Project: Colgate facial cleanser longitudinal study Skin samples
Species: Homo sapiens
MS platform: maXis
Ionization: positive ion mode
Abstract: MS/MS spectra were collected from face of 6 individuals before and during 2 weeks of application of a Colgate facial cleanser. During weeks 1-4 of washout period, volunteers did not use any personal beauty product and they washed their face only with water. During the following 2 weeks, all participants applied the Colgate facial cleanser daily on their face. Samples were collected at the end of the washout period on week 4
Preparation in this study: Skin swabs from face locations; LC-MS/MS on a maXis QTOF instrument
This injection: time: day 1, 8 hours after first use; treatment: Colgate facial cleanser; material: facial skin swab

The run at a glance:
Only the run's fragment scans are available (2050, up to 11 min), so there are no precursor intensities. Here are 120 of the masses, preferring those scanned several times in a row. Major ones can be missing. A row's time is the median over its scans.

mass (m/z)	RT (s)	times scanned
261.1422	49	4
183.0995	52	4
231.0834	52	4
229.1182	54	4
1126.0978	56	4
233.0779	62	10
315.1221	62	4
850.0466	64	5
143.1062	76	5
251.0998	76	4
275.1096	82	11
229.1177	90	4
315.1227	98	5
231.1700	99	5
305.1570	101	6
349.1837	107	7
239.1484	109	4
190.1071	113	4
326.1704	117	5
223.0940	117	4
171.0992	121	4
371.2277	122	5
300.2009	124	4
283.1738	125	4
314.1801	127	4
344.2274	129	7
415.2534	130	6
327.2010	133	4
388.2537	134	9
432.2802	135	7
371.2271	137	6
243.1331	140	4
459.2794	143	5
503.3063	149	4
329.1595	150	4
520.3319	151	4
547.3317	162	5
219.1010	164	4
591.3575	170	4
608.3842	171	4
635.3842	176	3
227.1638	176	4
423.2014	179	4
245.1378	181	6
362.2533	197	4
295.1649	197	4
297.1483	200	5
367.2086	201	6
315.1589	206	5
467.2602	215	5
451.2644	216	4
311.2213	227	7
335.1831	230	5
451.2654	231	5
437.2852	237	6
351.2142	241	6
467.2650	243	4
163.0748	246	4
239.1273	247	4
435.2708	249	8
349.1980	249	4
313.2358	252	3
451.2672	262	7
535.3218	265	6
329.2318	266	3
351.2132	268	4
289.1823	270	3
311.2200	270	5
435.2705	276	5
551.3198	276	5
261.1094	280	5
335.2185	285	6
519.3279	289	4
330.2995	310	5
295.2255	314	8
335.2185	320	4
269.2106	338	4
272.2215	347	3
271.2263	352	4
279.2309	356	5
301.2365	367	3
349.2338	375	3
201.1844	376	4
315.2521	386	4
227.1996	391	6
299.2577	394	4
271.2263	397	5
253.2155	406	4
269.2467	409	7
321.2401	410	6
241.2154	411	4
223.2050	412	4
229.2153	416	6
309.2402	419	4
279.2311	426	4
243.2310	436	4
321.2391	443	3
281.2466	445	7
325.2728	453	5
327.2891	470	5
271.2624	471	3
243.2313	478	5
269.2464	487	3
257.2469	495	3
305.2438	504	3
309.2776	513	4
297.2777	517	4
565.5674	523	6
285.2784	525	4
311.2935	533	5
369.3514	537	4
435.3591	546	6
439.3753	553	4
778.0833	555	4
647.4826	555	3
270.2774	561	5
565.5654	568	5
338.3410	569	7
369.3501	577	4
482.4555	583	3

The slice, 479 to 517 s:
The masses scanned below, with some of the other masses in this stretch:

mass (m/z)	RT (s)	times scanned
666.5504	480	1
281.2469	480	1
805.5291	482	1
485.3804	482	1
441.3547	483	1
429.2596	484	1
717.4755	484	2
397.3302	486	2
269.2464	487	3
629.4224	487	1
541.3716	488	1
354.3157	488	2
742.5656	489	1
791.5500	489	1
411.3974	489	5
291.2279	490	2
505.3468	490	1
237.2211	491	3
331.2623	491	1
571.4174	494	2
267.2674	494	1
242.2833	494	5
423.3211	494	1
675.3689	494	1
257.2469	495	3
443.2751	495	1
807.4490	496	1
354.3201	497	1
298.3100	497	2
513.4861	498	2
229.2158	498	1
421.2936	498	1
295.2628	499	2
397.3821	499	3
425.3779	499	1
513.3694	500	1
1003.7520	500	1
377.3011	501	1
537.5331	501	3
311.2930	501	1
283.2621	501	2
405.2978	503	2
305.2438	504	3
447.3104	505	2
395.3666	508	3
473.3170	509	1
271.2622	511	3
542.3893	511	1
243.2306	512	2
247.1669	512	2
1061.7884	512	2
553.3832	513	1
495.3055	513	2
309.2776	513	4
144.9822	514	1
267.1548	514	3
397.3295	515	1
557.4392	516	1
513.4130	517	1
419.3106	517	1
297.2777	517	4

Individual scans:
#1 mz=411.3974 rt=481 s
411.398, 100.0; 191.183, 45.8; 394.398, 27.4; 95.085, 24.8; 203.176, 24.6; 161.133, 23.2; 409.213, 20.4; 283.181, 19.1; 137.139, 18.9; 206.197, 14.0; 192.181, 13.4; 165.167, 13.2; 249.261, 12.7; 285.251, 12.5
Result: Tentative composition C30H51+. Some main peaks are unassigned, so the spectrum may be mixed.

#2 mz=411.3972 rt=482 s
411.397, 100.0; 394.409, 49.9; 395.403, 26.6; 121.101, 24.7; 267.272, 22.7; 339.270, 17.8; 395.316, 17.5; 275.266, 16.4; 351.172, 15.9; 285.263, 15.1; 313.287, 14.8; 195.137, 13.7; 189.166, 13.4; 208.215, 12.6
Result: Tentative composition C30H51+. Some main peaks are unassigned, so the spectrum may be mixed.

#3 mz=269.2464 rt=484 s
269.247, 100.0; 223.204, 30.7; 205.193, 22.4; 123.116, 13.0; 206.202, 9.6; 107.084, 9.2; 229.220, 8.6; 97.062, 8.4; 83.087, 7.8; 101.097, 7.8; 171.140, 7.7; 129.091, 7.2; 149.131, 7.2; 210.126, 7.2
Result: Losses from the precursor: C2H6O to 223.204. Tentatively the lipid FA 15:1 ethyl ester (C17H32O2, [M+H]+).

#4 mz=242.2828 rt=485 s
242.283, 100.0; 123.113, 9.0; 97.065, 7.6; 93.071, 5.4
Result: Tentative composition C16H36N+.

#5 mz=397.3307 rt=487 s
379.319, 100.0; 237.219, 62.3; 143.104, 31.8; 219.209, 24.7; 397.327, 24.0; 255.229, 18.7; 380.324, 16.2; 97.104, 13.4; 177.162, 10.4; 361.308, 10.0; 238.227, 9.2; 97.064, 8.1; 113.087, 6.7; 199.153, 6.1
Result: Losses from the precursor: H2O to 379.319, 2 H2O to 361.308. Tentative composition C24H45O4+. A better scan would help confirm this.

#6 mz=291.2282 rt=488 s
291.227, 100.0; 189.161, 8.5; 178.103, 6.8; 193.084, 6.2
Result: Elutes with scan 3, and together they fit one molecule, C17H32O2, as [M+H]+ there and [M+Na]+ here. That would make the ion C17H32NaO2+.

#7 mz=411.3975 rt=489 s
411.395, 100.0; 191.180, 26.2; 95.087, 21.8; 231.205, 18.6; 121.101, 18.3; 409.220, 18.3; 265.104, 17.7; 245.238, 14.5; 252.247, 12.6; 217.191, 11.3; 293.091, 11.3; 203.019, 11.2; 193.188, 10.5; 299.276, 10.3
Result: Tentative composition C30H51+.

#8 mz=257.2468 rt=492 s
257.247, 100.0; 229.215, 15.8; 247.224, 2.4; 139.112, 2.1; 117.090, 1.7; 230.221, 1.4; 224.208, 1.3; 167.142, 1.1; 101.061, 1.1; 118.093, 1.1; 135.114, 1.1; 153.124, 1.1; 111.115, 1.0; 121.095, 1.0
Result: Losses from the precursor: C2H4 to 229.215. Tentatively Ethyl myristate, CCCCCCCCCCCCCC(=O)OCC or a related isomer (C16H32O2, [M+H]+). Likely class: Fatty Acyls.

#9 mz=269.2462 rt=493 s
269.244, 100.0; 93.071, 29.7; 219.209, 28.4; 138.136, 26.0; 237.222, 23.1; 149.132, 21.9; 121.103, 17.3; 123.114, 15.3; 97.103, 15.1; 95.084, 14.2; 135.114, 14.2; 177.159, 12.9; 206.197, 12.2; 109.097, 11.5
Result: No annotation.

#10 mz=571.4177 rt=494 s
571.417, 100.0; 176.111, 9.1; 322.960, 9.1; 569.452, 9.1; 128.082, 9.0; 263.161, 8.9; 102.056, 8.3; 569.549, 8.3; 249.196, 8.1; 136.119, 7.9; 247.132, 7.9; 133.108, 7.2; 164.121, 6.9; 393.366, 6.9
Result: Tentative composition C30H60NaO8+. Another ion of the same compound would help confirm this.

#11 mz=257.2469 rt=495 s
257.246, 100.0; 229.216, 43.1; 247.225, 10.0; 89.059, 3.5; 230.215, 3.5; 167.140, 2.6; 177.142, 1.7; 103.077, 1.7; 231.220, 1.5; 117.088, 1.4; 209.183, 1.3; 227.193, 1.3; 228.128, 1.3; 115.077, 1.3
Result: Losses from the precursor: C2H4 to 229.216. Tentatively Ethyl myristate, CCCCCCCCCCCCCC(=O)OCC or a related isomer (C16H32O2, [M+H]+). Likely class: Fatty Acyls. A better scan would help confirm this.

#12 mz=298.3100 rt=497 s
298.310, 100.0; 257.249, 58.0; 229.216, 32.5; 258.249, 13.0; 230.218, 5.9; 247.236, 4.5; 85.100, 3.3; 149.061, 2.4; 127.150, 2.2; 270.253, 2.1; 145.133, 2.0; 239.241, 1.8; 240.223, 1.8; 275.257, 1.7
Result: Tentative composition C19H40NO+. Some main peaks are unassigned, so the spectrum may be mixed.

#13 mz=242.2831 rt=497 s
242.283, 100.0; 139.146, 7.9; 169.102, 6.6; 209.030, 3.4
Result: The ion is C16H36N+.

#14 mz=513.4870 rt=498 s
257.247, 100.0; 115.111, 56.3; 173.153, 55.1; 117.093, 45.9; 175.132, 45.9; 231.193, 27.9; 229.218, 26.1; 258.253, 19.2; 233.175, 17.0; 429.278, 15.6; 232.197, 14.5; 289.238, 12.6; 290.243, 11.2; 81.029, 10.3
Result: Comes out with scan 8, and the two masses fit one molecule, C16H32O2, as [M+H]+ there and [2M+H]+ here. The ion is then C32H65O4+.

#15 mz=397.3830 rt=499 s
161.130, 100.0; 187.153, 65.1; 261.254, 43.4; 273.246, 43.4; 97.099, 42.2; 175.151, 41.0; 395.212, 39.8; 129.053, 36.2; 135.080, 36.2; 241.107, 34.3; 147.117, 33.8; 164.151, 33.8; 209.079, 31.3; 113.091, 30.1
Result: By mass alone: 147.117 C11H15+, 135.080 C9H11O+.

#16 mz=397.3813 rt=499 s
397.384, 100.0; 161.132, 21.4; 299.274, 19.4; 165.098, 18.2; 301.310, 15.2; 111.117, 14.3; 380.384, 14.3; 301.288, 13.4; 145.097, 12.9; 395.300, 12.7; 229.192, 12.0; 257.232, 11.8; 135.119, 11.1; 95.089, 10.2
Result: By mass alone: 161.132 C12H17+, 145.097 C6H13N2O2+.

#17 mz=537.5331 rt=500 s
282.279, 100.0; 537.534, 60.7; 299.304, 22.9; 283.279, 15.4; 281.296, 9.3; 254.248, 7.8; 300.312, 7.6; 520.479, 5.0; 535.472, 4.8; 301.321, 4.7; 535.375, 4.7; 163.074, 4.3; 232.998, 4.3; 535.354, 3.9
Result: Tentatively N-[2-(hexadecanoylamino)ethyl]hexadecanamide, CCCCCCCCCCCCCCCC(=O)NCCNC(=O)CCCCCCCCCCCCCCC or a related isomer (C34H68N2O2, [M+H]+). A better scan would help confirm this.

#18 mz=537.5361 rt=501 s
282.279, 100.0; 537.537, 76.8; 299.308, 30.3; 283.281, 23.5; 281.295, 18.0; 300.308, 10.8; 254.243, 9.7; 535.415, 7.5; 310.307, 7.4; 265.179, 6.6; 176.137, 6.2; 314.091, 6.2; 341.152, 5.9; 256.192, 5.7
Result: Tentatively N-[2-(hexadecanoylamino)ethyl]hexadecanamide, CCCCCCCCCCCCCCCC(=O)NCCNC(=O)CCCCCCCCCCCCCCC or a related isomer (C34H68N2O2, [M+H]+). Likely class: Fatty Acyls. A better scan would help confirm this.

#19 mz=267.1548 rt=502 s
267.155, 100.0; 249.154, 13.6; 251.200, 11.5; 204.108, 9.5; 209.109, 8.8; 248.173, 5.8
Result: Tentative composition C13H24NaO4+. A better scan would help confirm this.

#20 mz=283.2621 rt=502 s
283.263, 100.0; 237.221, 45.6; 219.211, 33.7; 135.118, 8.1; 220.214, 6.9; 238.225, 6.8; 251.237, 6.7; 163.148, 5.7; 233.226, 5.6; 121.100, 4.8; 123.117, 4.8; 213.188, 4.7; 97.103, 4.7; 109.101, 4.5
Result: Losses from the precursor: CH4O to 251.237, C2H6O to 237.221. Tentatively the lipid FA 17:1 methyl ester (C18H34O2, [M+H]+). A better scan would help confirm this.

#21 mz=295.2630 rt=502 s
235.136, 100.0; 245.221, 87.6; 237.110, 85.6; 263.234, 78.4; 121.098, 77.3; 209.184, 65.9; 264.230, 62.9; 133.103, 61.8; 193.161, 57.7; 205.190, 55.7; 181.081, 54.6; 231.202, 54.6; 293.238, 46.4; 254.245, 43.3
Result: Tentative composition C19H35O2+. Some main peaks are unassigned, so the spectrum may be mixed.

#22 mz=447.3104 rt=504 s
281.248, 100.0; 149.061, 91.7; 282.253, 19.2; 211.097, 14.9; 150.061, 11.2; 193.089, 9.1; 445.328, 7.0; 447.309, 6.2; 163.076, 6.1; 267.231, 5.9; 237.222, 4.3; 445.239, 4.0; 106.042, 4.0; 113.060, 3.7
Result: The ion is C27H43O5+. A better scan would help confirm this.

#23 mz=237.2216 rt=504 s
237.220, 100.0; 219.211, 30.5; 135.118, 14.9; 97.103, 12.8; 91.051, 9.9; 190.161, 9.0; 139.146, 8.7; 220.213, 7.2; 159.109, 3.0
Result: Losses from the precursor: H2O to 219.211. The ion is C16H29O+. A better scan would help confirm this.

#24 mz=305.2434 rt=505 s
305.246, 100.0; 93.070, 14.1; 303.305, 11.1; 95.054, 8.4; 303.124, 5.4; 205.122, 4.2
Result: Tentative composition C18H34NaO2+. Another ion of the same compound would help confirm this.

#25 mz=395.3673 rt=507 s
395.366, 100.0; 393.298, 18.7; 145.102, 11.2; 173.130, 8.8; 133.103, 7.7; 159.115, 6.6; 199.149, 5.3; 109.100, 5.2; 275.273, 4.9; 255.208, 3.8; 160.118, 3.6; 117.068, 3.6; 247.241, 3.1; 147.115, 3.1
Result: Tentative composition C29H47+. A better scan would help confirm this.

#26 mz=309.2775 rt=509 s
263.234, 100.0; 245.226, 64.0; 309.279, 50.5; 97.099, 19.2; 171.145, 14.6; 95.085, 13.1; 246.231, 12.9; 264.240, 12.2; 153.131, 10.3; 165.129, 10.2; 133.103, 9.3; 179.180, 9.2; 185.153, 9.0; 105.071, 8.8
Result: The ion is C20H37O2+. A better scan would help confirm this. Some main peaks are unassigned, so the spectrum may be mixed.

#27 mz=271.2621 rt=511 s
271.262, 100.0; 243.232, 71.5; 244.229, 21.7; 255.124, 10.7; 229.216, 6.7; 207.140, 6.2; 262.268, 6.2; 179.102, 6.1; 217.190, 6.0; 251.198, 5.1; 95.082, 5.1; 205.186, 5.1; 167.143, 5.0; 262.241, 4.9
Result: Ion C17H35O2+, likely [M+H]+ of C17H34O2; structure open. Likely class: Fatty Acyls.
Possible structures for C17H34O2 [M+H]+ (probability):
- Ethyl pentadecanoate, CCCCCCCCCCCCCCC(=O)OCC: 46%
- something else: 54%

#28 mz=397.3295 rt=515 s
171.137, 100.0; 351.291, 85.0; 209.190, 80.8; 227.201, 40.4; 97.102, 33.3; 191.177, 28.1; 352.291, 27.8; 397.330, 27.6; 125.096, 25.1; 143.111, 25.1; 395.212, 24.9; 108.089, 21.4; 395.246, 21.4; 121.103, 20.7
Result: Assigned product ions: 227.201 C14H27O2+, 171.137 C10H19O2+, 97.102 C7H13+. Ion C24H45O4+, likely [M+H]+ of C24H44O4; structure open.

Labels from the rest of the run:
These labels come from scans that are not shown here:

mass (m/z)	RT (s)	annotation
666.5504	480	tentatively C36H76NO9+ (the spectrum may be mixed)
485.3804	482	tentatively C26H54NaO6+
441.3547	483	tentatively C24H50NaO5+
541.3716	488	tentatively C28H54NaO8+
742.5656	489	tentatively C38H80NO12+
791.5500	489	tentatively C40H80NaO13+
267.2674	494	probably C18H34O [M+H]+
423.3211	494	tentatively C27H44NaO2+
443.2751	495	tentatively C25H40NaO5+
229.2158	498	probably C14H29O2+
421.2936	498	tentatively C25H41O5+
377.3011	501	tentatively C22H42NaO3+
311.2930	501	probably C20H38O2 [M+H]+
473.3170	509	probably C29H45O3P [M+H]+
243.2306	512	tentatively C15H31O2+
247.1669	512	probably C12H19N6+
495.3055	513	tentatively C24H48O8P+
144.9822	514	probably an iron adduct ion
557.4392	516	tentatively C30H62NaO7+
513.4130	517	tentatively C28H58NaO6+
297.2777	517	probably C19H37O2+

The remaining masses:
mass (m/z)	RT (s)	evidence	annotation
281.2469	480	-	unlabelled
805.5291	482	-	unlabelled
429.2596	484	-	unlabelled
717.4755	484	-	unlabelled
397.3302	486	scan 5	tentatively C24H45O4+
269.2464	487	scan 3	tentatively FA 15:1 ethyl ester, C17H32O2 [M+H]+
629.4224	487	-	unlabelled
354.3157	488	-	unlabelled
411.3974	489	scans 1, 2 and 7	tentatively C30H51+ (the spectrum may be mixed)
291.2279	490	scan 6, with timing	probably [M+Na]+ of the molecule that gives 269.2464 (tentatively FA 15:1 ethyl ester)
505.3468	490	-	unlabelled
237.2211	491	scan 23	probably C16H29O+
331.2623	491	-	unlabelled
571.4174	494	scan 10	tentatively C30H60NaO8+
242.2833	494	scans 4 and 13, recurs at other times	tentatively C16H36N+ (perhaps background, or a peak's tail)
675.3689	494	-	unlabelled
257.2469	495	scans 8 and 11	tentatively Ethyl myristate or an isomer, C16H32O2 [M+H]+
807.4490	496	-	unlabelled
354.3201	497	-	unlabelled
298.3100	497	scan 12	tentatively C19H40NO+ (the spectrum may be mixed)
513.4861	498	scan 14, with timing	probably [2M+H]+ of the molecule that gives 257.2469 (tentatively Ethyl myristate or an isomer)
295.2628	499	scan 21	tentatively C19H35O2+ (the spectrum may be mixed)
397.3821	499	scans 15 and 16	unlabelled
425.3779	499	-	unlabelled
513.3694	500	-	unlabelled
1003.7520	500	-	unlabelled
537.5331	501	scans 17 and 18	tentatively N-[2-(hexadecanoylamino)ethyl]hexadecanamide or an isomer, C34H68N2O2 [M+H]+, usually a lab contaminant
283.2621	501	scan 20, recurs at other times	tentatively FA 17:1 methyl ester, C18H34O2 [M+H]+ (perhaps background, or a peak's tail)
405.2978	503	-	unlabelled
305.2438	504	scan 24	tentatively C18H34NaO2+
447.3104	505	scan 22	probably C27H43O5+
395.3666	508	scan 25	tentatively C29H47+
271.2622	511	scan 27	probably C17H34O2 [M+H]+
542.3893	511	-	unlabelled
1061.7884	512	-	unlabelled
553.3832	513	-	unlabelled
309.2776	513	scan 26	probably C20H37O2+ (the spectrum may be mixed)
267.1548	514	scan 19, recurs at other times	tentatively C13H24NaO4+ (perhaps background, or a peak's tail)
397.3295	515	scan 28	probably C24H44O4 [M+H]+
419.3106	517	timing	probably [M+Na]+ of the molecule that gives 397.3295 (C24H44O4)

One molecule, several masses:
- At 487 s, 2 masses probably come from one molecule, tentatively FA 15:1 ethyl ester (C17H32O2): 269.2464 [M+H]+ and 291.2279 [M+Na]+.
- At 495 s, 2 masses probably come from one molecule, tentatively Ethyl myristate or an isomer (C16H32O2): 257.2469 [M+H]+ and 513.4861 [2M+H]+.
- At 515 s, 2 masses probably come from one molecule, C24H44O4: 397.3295 [M+H]+ and 419.3106 [M+Na]+.